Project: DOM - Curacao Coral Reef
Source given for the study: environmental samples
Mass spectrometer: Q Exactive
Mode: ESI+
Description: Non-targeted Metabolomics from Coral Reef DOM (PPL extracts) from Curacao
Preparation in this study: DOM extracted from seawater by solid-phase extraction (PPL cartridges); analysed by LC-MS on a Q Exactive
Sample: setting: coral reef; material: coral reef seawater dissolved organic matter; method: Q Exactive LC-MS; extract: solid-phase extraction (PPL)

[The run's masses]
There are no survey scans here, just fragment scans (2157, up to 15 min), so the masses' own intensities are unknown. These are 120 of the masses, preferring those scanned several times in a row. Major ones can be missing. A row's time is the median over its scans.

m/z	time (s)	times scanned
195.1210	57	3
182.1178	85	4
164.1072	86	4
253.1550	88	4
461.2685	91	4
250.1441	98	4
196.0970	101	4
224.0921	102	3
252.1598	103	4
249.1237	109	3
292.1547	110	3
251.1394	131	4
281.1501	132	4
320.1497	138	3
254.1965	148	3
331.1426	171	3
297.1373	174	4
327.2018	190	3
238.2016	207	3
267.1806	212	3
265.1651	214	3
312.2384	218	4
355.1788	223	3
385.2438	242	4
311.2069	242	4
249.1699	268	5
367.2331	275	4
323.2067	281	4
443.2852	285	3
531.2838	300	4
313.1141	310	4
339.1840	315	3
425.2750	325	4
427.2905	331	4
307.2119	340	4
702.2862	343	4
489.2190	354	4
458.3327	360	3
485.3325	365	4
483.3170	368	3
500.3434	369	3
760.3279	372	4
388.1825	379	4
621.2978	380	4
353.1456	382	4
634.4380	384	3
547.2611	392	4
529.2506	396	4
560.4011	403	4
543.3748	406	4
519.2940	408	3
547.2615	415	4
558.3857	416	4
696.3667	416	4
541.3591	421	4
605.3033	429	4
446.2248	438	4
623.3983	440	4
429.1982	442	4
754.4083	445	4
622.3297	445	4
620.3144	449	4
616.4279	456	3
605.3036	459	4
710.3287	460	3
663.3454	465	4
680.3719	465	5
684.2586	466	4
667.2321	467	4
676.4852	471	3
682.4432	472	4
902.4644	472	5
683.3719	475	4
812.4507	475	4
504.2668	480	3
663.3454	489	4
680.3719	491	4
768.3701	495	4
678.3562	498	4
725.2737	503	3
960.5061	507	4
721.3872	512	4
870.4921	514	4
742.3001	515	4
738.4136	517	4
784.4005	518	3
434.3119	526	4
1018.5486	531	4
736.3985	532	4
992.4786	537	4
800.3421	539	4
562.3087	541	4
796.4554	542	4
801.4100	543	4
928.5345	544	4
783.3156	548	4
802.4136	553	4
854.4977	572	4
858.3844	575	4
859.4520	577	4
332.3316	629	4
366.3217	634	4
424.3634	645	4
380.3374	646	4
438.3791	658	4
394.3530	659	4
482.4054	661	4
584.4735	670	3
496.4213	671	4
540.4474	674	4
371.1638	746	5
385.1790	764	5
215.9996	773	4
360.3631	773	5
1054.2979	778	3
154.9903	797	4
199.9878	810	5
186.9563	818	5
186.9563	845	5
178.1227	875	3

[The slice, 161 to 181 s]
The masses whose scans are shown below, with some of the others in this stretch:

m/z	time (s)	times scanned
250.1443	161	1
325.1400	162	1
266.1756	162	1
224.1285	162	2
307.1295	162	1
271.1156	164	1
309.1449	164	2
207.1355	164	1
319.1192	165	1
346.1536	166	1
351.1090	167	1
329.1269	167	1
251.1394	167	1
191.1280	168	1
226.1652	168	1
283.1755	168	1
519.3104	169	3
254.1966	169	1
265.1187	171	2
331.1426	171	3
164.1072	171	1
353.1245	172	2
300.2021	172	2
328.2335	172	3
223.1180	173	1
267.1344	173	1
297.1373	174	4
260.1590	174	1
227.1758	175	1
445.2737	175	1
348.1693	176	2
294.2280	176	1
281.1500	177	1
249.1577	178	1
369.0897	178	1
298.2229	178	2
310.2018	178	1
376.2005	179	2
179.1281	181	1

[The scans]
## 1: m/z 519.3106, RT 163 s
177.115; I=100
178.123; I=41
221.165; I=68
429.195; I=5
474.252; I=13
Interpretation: Mass differences fit C2H7N to 474.252. Tentative formulas, best first: C25H47N2O7S+ 0.17. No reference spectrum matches.

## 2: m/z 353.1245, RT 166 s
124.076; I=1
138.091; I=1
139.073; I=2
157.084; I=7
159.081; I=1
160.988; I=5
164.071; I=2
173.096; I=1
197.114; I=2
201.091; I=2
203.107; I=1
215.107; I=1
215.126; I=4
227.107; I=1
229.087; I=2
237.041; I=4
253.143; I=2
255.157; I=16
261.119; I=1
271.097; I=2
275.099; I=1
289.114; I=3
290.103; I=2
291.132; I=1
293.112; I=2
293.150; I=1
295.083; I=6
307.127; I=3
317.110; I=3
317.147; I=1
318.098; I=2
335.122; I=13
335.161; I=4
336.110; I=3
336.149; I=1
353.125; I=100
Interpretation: Best ion formula, uncertain: C12H26NaO8S+. Estimated probability 0.75.

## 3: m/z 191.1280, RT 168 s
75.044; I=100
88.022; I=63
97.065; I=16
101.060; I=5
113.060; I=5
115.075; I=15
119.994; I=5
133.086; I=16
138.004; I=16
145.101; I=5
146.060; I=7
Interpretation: The ion is C9H19O4+. Estimated probability 0.97.

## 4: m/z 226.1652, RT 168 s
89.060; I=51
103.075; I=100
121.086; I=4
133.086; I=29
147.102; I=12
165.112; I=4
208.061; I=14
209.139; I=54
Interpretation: Mass differences fit NH3 to 209.139. Likely COCCOCCOCCOCCO (C9H20O5, [M+NH4]+). Estimated probability 0.71. Likely class: Organooxygen compounds.
Ranked candidates for C9H20O5 [M+NH4]+:
71% COCCOCCOCCOCCO
29% other

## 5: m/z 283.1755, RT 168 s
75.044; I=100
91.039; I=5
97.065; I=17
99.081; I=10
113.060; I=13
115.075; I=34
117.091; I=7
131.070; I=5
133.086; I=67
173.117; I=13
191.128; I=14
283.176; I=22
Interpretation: Ion C12H27O7+, likely [M+H]+ of C12H26O7; structure open. Estimated probability 0.99.

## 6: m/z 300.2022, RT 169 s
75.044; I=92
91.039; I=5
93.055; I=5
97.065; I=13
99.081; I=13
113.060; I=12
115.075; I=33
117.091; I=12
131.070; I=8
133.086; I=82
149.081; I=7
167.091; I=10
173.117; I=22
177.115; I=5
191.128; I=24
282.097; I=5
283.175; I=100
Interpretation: Appears at about the same time as scan 5, and the two masses fit one molecule, C12H26O7, as [M+H]+ there and [M+NH4]+ here. The ion is then C12H30NO7+.

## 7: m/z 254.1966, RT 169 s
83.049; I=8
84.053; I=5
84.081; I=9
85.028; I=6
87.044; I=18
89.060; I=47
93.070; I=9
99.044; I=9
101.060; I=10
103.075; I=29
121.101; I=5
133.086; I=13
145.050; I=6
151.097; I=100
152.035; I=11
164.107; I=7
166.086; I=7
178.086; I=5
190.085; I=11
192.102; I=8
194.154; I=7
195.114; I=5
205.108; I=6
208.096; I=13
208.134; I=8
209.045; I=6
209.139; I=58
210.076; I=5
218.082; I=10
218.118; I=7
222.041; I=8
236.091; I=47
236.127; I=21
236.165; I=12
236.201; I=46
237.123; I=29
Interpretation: Mass differences fit C2H7N to 209.139. Ion C11H28NO5+, likely [M+NH4]+ of C11H24O5; structure open. Estimated probability 0.84.

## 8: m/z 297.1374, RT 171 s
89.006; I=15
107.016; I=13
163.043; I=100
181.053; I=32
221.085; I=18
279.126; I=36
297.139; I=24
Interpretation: Mass differences fit H2O to 279.126. Tentative formulas, best first: C12H25O6S+ 0.88. Top candidate: [M+H]+ of C12H24O6S. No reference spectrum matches.

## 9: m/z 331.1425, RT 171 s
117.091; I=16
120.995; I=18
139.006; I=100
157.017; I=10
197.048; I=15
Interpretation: Ion C12H27O8S+, likely [M+H]+ of C12H26O8S; structure open. Estimated probability 0.92.
Ranked candidates for C12H26O8S [M+H]+:
6% CC(O)COC(C)COC(C)COCC(O)CS(=O)(=O)O (in silico)
6% CC(CO)OCC(C)OCC(C)OCC(O)CS(=O)(=O)O (in silico)
88% other

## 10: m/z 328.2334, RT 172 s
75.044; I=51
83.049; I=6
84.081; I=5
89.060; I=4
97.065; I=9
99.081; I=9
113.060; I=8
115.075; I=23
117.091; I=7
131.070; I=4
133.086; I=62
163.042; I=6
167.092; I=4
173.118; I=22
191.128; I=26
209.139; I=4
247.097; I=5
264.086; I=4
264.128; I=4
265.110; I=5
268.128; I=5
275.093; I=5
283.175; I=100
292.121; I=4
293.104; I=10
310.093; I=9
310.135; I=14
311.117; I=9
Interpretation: Ion C14H34NO7+, likely [M+NH4]+ of C14H30O7; structure open. Estimated probability 0.96.

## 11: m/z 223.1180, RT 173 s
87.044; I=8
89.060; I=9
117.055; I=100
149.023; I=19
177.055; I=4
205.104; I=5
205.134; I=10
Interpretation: Ion C9H19O6+, likely [M+H]+ of C9H18O6; structure open. Estimated probability 0.98.

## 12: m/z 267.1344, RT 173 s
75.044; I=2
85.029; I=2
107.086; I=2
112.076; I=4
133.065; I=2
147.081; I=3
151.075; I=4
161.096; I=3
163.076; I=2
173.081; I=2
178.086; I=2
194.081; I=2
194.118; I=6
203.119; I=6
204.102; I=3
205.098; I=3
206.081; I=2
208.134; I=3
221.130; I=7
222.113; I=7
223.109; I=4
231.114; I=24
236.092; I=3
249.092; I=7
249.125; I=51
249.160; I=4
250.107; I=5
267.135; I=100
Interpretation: Mass differences fit H2O to 249.125, 2 H2O to 231.114, CH3NO to 222.113, CH2O2 + H2O to 203.119. Ion C13H19N2O4+, likely [M+H]+ of C13H18N2O4; structure open.

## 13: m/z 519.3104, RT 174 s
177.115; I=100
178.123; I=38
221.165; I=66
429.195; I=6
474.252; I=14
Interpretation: Mass differences fit C2H7N to 474.252. Tentative formulas, best first: C25H47N2O7S+ 0.19. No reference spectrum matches.

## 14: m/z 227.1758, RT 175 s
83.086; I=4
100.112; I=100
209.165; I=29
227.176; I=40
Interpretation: The ion is C12H23N2O2+. Estimated probability 1.00.

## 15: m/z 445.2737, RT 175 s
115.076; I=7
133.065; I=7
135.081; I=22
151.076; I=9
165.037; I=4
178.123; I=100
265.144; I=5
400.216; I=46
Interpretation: Mass differences fit C2H7N to 400.216. By mass alone: 151.076 C9H11O2+, 135.081 C9H11O+, 115.076 C6H11O2+. Tentative formulas, best first: C22H41N2O5S+ 0.77. Top candidate: [M+H]+ of C22H40N2O5S. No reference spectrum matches.

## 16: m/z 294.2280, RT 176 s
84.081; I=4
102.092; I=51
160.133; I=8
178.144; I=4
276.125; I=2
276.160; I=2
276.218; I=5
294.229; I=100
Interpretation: Ion C14H32NO5+, likely [M+H]+ of C14H31NO5; structure open. Estimated probability 0.94.

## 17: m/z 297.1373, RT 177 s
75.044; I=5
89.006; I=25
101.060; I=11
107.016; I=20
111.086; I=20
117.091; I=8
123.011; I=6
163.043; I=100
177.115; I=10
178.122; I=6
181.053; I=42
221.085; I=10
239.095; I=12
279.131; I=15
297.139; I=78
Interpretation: By mass alone: 117.091 C6H13O2+, 101.060 C5H9O2+, 75.044 C3H7O2+. Tentative formulas, best first: C12H25O6S+ 0.33. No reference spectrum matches.

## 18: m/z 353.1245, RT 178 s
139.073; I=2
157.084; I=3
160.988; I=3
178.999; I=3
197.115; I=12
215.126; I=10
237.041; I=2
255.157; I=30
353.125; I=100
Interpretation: Appears at about the same time as scan 9, and together they fit one molecule, C12H26O8S, as [M+H]+ there and [M+Na]+ here. So this ion is probably C12H26NaO8S+.

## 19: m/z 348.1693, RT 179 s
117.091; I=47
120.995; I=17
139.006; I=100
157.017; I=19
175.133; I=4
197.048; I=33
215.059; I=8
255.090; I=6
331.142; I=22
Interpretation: Appears at about the same time as scan 9, and together they fit one molecule, C12H26O8S, as [M+H]+ there and [M+NH4]+ here. So this ion is probably C12H30NO8S+.
Ranked candidates for C12H26O8S [M+NH4]+:
5% CC(O)COC(C)COC(C)COCC(O)CS(=O)(=O)O (in silico)
5% CC(CO)OCC(C)OCC(C)OCC(O)CS(=O)(=O)O (in silico)
90% other

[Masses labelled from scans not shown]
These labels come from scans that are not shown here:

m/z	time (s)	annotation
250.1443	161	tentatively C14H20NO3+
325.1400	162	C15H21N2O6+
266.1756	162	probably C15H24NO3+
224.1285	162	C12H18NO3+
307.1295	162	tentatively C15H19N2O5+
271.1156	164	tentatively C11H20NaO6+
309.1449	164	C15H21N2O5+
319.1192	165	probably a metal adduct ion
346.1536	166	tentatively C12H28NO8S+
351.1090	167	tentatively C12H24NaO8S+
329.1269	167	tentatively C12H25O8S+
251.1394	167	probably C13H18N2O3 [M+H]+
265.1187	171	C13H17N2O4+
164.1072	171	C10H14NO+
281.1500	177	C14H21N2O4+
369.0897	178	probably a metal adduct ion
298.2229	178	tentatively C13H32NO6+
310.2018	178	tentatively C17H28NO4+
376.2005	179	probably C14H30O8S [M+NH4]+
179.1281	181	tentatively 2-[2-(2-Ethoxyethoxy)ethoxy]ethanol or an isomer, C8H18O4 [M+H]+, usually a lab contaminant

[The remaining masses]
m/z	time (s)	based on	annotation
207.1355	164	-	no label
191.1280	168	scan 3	C9H19O4+
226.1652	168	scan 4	likely COCCOCCOCCOCCO, C9H20O5 [M+NH4]+, usually a lab contaminant
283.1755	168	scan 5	probably C12H26O7 [M+H]+
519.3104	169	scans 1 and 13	no label
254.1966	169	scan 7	probably C11H24O5 [M+NH4]+
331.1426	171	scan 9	probably C12H26O8S [M+H]+
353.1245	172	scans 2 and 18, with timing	probably [M+Na]+ of the molecule that gives 331.1426 (C12H26O8S)
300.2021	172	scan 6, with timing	probably [M+NH4]+ of the molecule that gives 283.1755 (C12H26O7)
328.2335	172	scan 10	probably C14H30O7 [M+NH4]+
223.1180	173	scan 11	probably C9H18O6 [M+H]+
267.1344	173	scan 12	probably C13H18N2O4 [M+H]+
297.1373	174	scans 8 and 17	no label
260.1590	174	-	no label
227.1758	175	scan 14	C12H23N2O2+
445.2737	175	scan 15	no label
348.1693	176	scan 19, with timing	probably [M+NH4]+ of the molecule that gives 331.1426 (C12H26O8S)
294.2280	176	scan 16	probably C14H31NO5 [M+H]+
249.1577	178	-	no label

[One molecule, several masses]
- At 168 s, 2 masses probably come from one molecule, C12H26O7: 283.1755 [M+H]+ and 300.2021 [M+NH4]+.
- At 171 s, 3 masses probably come from one molecule, C12H26O8S: 331.1426 [M+H]+, 353.1245 [M+Na]+ and 348.1693 [M+NH4]+.